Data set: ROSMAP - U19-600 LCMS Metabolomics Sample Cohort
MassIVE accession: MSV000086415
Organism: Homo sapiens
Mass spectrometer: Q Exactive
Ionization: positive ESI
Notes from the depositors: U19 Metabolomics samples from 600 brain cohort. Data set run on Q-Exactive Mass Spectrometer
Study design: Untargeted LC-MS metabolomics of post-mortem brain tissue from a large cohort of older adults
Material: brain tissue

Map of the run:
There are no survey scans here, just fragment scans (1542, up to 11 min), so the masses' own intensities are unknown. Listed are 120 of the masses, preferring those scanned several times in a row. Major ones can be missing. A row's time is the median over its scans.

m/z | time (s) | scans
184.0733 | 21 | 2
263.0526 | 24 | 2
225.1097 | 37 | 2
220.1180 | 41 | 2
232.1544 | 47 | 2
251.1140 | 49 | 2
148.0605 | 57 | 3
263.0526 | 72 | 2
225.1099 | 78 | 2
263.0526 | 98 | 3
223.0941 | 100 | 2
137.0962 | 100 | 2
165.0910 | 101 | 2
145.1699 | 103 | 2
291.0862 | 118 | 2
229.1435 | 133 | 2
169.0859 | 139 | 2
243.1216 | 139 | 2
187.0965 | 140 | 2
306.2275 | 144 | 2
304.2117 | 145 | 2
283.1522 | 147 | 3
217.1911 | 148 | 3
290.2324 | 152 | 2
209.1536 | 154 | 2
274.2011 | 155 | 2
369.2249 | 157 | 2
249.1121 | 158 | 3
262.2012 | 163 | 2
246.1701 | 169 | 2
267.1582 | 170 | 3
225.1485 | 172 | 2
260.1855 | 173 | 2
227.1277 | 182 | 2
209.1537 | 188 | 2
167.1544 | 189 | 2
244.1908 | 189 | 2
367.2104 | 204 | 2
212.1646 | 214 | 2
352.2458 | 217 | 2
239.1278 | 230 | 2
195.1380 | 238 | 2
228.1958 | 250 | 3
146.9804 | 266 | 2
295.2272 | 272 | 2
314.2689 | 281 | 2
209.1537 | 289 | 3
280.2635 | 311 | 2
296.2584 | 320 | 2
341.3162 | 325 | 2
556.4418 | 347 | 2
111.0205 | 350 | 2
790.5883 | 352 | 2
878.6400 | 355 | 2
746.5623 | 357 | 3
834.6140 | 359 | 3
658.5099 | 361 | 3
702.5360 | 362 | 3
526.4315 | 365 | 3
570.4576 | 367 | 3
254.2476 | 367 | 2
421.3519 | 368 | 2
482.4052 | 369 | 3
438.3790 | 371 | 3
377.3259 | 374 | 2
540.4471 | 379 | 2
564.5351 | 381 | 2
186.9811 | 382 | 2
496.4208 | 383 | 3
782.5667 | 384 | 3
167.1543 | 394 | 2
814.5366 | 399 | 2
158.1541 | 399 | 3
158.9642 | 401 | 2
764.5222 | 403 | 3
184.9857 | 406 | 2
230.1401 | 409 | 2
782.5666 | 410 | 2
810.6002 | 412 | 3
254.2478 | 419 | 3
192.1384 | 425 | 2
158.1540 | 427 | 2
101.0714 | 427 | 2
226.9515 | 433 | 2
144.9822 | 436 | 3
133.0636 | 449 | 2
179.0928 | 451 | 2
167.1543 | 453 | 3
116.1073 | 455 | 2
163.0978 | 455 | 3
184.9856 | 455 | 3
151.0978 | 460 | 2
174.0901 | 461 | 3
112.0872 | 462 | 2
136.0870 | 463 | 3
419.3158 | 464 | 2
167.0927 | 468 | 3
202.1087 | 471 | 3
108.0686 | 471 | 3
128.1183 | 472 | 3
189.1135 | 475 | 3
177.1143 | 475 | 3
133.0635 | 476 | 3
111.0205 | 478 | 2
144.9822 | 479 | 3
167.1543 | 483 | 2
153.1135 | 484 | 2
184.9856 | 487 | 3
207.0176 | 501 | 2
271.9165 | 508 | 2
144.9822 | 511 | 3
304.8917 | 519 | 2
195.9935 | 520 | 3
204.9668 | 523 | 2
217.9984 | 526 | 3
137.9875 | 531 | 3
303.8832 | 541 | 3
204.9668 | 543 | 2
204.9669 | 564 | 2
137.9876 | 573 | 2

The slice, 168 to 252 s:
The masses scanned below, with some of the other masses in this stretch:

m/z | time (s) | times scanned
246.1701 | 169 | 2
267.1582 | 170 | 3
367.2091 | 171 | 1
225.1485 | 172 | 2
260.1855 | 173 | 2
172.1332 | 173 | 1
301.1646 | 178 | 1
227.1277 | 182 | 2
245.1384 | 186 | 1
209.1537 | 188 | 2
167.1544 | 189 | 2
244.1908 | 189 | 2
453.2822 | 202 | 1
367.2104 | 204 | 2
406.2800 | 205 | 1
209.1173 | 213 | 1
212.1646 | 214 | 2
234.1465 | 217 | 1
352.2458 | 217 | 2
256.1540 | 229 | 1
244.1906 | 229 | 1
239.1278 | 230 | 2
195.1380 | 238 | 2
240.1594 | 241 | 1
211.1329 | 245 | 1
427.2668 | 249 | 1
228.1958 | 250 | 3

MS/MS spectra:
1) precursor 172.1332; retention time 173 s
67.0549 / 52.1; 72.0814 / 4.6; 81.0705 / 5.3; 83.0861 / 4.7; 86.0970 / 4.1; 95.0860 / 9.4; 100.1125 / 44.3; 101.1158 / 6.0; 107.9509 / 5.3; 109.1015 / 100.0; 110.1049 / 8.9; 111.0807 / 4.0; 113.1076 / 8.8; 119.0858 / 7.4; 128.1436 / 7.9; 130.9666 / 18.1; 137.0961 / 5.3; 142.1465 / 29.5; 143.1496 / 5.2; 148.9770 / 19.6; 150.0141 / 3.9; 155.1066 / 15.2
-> Ion formula C9H18NO2+; adduct and structure open.
Peaks: 67.0549 C5H7+ (C4H11NO2 lost) | 81.0705 C6H9+ (C3H9NO2 lost) | 83.0861 C6H11+ (C3H7NO2 lost) | 95.0860 C7H11+ (C2H7NO2 lost) | 109.1015 C8H13+ (CH5NO2 lost) | 111.0807 C7H11O+ (C2H7NO lost) | 119.0858 C9H11+ (2 H2O + NH3 lost) | 137.0961 C9H13O+ (H2O + NH3 lost) | 155.1066 C9H15O2+ (NH3 lost)

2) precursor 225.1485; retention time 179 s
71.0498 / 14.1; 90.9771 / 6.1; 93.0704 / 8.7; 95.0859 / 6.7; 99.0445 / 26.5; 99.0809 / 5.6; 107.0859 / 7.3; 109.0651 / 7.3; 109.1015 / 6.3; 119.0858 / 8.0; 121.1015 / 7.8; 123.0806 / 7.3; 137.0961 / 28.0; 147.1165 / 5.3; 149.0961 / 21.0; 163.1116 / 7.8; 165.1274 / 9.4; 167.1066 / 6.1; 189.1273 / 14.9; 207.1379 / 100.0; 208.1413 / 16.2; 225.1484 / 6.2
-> Ion formula C13H21O3+; adduct and structure open.
Peaks: 71.0498 C4H7O+ (C9H14O2 lost) | 93.0704 C7H9+ (C6H12O3 lost) | 95.0859 C7H11+ (C6H10O3 lost) | 99.0445 C5H7O2+ (C8H14O lost) | 99.0809 C6H11O+ (C7H10O2 lost) | 107.0859 C8H11+ (C5H10O3 lost) | 109.0651 C7H9O+ (C6H12O2 lost) | 109.1015 C8H13+ (C5H8O3 lost) | 119.0858 C9H11+ (C4H10O3 lost) | 121.1015 C9H13+ (C4H8O3 lost) | 123.0806 C8H11O+ (C5H10O2 lost) | 137.0961 C9H13O+ (C4H8O2 lost) | 147.1165 C11H15+ (C2H6O3 lost) | 149.0961 C10H13O+ (C3H8O2 lost) | 163.1116 C11H15O+ (C2H6O2 lost) | 165.1274 C11H17O+ (C2H4O2 lost) | 167.1066 C10H15O2+ (C3H6O lost) | 189.1273 C13H17O+ (2 H2O lost) | 207.1379 C13H19O2+ (H2O lost) | 225.1484 C13H21O3+ precursor

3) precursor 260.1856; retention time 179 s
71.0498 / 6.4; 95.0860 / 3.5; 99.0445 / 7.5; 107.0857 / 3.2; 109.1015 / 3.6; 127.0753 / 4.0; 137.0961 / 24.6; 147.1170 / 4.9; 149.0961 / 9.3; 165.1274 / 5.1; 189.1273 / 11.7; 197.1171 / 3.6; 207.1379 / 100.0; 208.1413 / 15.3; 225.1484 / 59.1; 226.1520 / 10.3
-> Ion C13H26NO4+, likely [M+NH4]+ of C13H22O4; structure open.
Peaks: 71.0498 C4H7O+ (C9H19NO3 lost) | 99.0445 C5H7O2+ (C8H19NO2 lost) | 137.0961 C9H13O+ | 147.1170 C11H15+ | 149.0961 C10H13O+ | 165.1274 C11H17O+ | 189.1273 C13H17O+ | 207.1379 C13H19O2+ (2 H2O + NH3 lost) | 225.1484 C13H21O3+ (H2O + NH3 lost)

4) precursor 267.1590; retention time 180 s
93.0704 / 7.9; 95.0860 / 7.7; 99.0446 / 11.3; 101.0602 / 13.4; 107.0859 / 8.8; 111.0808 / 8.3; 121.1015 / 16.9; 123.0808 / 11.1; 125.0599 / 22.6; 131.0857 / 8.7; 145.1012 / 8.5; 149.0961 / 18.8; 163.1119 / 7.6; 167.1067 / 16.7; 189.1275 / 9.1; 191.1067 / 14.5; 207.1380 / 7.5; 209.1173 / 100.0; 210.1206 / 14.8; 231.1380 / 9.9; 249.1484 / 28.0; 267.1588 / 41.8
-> Ion formula C15H23O4+; adduct and structure open.
Peaks: 93.0704 C7H9+ (C8H14O4 lost) | 95.0860 C7H11+ (C8H12O4 lost) | 99.0446 C5H7O2+ (C10H16O2 lost) | 101.0602 C5H9O2+ (C10H14O2 lost) | 107.0859 C8H11+ (C7H12O4 lost) | 111.0808 C7H11O+ (C8H12O3 lost) | 121.1015 C9H13+ (C6H10O4 lost) | 123.0808 C8H11O+ (C7H12O3 lost) | 125.0599 C7H9O2+ (C8H14O2 lost) | 131.0857 C10H11+ (C5H12O4 lost) | 145.1012 C11H13+ (C4H10O4 lost) | 149.0961 C10H13O+ (C5H10O3 lost) | 163.1119 C11H15O+ (C4H8O3 lost) | 167.1067 C10H15O2+ (C5H8O2 lost) | 189.1275 C13H17O+ (C2H6O3 lost) | 191.1067 C12H15O2+ (C3H8O2 lost) | 207.1380 C13H19O2+ (C2H4O2 lost) | 209.1173 C12H17O3+ (C3H6O lost) | 231.1380 C15H19O2+ (2 H2O lost) | 249.1484 C15H21O3+ (H2O lost) | 267.1588 C15H23O4+ precursor

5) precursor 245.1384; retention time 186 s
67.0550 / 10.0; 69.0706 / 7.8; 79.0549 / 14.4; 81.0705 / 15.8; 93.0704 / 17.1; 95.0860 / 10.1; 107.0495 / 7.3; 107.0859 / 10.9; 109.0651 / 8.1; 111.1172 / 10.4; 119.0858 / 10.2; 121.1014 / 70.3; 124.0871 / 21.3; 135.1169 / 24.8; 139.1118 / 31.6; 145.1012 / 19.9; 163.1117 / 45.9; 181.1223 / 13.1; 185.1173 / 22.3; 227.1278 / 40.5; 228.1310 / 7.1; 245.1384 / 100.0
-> Ion formula C12H21O5+; adduct and structure open.
Peaks: 67.0550 C5H7+ (C7H14O5 lost) | 69.0706 C5H9+ (C7H12O5 lost) | 79.0549 C6H7+ (C6H14O5 lost) | 81.0705 C6H9+ (C6H12O5 lost) | 93.0704 C7H9+ (C5H12O5 lost) | 95.0860 C7H11+ (C5H10O5 lost) | 107.0495 C7H7O+ | 107.0859 C8H11+ (C4H10O5 lost) | 109.0651 C7H9O+ (C5H12O4 lost) | 111.1172 C8H15+ (C4H6O5 lost) | 119.0858 C9H11+ | 121.1014 C9H13+ (C3H8O5 lost) | 135.1169 C10H15+ (C2H6O5 lost) | 139.1118 C9H15O+ (C3H6O4 lost) | 145.1012 C11H13+ | 163.1117 C11H15O+ | 181.1223 C11H17O2+ (CH2O2 + H2O lost) | 185.1173 C10H17O3+ (C2H4O2 lost) | 227.1278 C12H19O4+ (H2O lost) | 245.1384 C12H21O5+ precursor

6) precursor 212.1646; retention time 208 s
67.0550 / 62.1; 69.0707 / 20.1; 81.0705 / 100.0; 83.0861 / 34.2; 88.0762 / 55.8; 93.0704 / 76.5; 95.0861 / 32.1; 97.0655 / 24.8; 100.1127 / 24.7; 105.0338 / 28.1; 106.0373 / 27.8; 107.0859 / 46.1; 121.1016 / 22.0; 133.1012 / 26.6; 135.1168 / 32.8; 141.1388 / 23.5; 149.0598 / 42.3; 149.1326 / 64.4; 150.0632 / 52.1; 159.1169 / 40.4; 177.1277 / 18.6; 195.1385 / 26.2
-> Ion formula C12H22NO2+; adduct and structure open.
Peaks: 67.0550 C5H7+ (C7H15NO2 lost) | 69.0707 C5H9+ (C7H13NO2 lost) | 81.0705 C6H9+ (C6H13NO2 lost) | 83.0861 C6H11+ (C6H11NO2 lost) | 93.0704 C7H9+ (C5H13NO2 lost) | 95.0861 C7H11+ (C5H11NO2 lost) | 97.0655 C6H9O+ (C6H13NO lost) | 105.0338 C7H5O+ | 107.0859 C8H11+ (C4H11NO2 lost) | 121.1016 C9H13+ (C3H9NO2 lost) | 133.1012 C10H13+ | 135.1168 C10H15+ (C2H7NO2 lost) | 149.1326 C11H17+ (CH5NO2 lost) | 159.1169 C12H15+ (2 H2O + NH3 lost) | 177.1277 C12H17O+ (H2O + NH3 lost) | 195.1385 C12H19O2+ (NH3 lost)

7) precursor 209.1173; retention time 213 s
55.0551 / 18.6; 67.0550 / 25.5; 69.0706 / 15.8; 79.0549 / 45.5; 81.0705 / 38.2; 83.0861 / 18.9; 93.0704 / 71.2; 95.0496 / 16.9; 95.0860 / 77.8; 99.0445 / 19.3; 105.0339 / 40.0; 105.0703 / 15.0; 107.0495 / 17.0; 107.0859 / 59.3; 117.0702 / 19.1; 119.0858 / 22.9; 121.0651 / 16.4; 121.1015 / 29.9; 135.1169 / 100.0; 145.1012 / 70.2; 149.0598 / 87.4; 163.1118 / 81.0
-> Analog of Dihydroactinidiolide (CC1(C)CCCC2(C)OC(=O)C=C12); mass difference +27.9949, +CO. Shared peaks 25, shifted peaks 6. That gives C12H16O3 ([M+H]+). The scaffold is a hypothesis.
Peaks: 55.0551 C4H7+ (C8H10O3 lost) | 67.0550 C5H7+ (C7H10O3 lost) | 69.0706 C5H9+ (C7H8O3 lost) | 79.0549 C6H7+ (C6H10O3 lost) | 81.0705 C6H9+ (C6H8O3 lost) | 93.0704 C7H9+ (C5H8O3 lost) | 95.0496 C6H7O+ (C6H10O2 lost) | 95.0860 C7H11+ (C5H6O3 lost) | 105.0339 C7H5O+ (C5H12O2 lost) | 105.0703 C8H9+ (C4H8O3 lost) | 107.0495 C7H7O+ (C5H10O2 lost) | 107.0859 C8H11+ (C4H6O3 lost) | 117.0702 C9H9+ (C3H8O3 lost) | 119.0858 C9H11+ (C3H6O3 lost) | 121.0651 C8H9O+ (C4H8O2 lost) | 121.1015 C9H13+ (C3H4O3 lost) | 135.1169 C10H15+ (C2H2O3 lost) | 145.1012 C11H13+ (CH2O2 + H2O lost) | 149.0598 C9H9O2+ (C3H8O lost) | 163.1118 C11H15O+ (CH2O2 lost)

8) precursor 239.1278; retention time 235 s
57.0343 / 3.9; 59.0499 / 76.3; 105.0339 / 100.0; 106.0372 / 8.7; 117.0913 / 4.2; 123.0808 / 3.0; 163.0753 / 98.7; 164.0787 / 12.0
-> Ion C13H19O4+, likely [M+H]+ of C13H18O4; structure open. Likely class: Benzene and substituted derivatives.
Ranked candidates for C13H18O4 [M+H]+: 0.05 1-(1-hydroxypropan-2-yloxy)propan-2-yl benzoate, CC(CO)OCC(C)OC(=O)c1ccccc1 | 0.04 3-(3-hydroxypropoxy)propyl benzoate, O=C(OCCCOCCCO)c1ccccc1 | 0.03 1-(2-hydroxypropoxy)propan-2-yl benzoate, CC(O)COCC(C)OC(=O)c1ccccc1 | 0.88 other
Peaks: 59.0499 C3H7O+ (C10H12O3 lost) | 105.0339 C7H5O+ (C6H14O3 lost) | 117.0913 C6H13O2+ (C7H6O2 lost) | 163.0753 C10H11O2+ (C3H8O2 lost)

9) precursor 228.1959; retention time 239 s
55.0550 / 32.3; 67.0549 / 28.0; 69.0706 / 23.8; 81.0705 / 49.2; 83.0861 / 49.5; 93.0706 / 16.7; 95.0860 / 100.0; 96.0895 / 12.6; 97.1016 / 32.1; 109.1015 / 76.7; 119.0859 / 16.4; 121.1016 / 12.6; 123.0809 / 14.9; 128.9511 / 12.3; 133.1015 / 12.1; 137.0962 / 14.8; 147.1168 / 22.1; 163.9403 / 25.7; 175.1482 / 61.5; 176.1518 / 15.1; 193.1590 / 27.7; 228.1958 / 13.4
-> Ion formula C13H26NO2+; adduct and structure open. Likely class: Fatty Acyls.
Peaks: 55.0550 C4H7+ (C9H19NO2 lost) | 67.0549 C5H7+ (C8H19NO2 lost) | 69.0706 C5H9+ (C8H17NO2 lost) | 81.0705 C6H9+ (C7H17NO2 lost) | 83.0861 C6H11+ (C7H15NO2 lost) | 93.0706 C7H9+ | 95.0860 C7H11+ (C6H15NO2 lost) | 97.1016 C7H13+ (C6H13NO2 lost) | 109.1015 C8H13+ (C5H13NO2 lost) | 119.0859 C9H11+ | 121.1016 C9H13+ | 123.0809 C8H11O+ | 133.1015 C10H13+ | 147.1168 C11H15+ | 175.1482 C13H19+ (2 H2O + NH3 lost) | 193.1590 C13H21O+ (H2O + NH3 lost) | 228.1958 C13H26NO2+ precursor

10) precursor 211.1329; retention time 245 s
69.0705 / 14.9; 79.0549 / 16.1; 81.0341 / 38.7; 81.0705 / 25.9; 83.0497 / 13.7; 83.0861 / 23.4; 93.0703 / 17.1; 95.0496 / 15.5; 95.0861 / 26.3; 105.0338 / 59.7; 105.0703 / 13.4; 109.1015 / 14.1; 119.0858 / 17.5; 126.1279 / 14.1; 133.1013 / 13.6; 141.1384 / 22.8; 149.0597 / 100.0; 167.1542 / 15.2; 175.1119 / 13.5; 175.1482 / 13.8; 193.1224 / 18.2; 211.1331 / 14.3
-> Ion formula C12H19O3+; adduct and structure open.
Peaks: 69.0705 C5H9+ (C7H10O3 lost) | 79.0549 C6H7+ (C6H12O3 lost) | 81.0341 C5H5O+ (C7H14O2 lost) | 81.0705 C6H9+ (C6H10O3 lost) | 83.0497 C5H7O+ (C7H12O2 lost) | 83.0861 C6H11+ (C6H8O3 lost) | 93.0703 C7H9+ (C5H10O3 lost) | 95.0496 C6H7O+ (C6H12O2 lost) | 95.0861 C7H11+ (C5H8O3 lost) | 105.0338 C7H5O+ | 105.0703 C8H9+ (C4H10O3 lost) | 109.1015 C8H13+ (C4H6O3 lost) | 119.0858 C9H11+ (C3H8O3 lost) | 133.1013 C10H13+ (C2H6O3 lost) | 149.0597 C9H9O2+ | 175.1119 C12H15O+ (2 H2O lost) | 193.1224 C12H17O2+ (H2O lost) | 211.1331 C12H19O3+ precursor

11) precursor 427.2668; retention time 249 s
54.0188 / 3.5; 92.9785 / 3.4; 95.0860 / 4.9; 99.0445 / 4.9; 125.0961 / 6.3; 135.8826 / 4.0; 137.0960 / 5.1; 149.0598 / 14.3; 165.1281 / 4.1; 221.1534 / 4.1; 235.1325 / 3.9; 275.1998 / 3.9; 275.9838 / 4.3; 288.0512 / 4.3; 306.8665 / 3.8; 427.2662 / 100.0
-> Ion C21H40NaO7+, likely [M+Na]+ of C21H40O7; structure open. Another ion of the same compound would help confirm this.
Peaks: 95.0860 C7H11+ | 99.0445 C5H7O2+ | 125.0961 C8H13O+ | 137.0960 C9H13O+ | 149.0598 C9H9O2+ | 165.1281 C11H17O+ | 221.1534 C14H21O2+ | 275.1998 C16H28NaO2+ (C5H12O5 lost) | 427.2662 C21H40NaO7+ precursor

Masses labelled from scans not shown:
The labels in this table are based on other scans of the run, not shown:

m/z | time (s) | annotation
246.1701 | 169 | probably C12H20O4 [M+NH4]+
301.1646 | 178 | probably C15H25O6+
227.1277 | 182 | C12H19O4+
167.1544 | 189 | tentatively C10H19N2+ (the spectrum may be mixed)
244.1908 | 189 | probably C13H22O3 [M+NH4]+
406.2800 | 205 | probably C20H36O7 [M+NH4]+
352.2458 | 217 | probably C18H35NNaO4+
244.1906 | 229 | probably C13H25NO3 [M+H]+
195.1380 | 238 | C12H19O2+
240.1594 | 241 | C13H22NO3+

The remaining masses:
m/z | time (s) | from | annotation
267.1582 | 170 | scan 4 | C15H23O4+
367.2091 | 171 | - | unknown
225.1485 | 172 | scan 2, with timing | probably [M+H-H2O]+ of the molecule that gives 260.1855 (C13H22O4)
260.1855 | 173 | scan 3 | probably C13H22O4 [M+NH4]+
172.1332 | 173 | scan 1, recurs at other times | C9H18NO2+ (perhaps background, or a peak's tail)
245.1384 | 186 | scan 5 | C12H21O5+
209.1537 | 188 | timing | probably [M+H-H2O]+ of the molecule that gives 244.1908 (C13H22O3)
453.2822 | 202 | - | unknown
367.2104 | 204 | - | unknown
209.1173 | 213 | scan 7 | probably C12H16O3 [M+H]+
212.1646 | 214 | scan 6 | C12H22NO2+
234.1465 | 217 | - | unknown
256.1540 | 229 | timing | probably [M+NH4]+ of the molecule that gives 239.1278 (C13H18O4)
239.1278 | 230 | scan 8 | probably C13H18O4 [M+H]+
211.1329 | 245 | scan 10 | C12H19O3+
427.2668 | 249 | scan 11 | probably C21H40O7 [M+Na]+
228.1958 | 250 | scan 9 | C13H26NO2+

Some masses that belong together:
- At 173 s, 2 masses probably come from one molecule, C13H22O4: 260.1855 [M+NH4]+ and 225.1485 [M+H-H2O]+.
- At 189 s, 2 masses probably come from one molecule, C13H22O3: 244.1908 [M+NH4]+ and 209.1537 [M+H-H2O]+.
- At 230 s, 2 masses probably come from one molecule, C13H18O4: 239.1278 [M+H]+ and 256.1540 [M+NH4]+.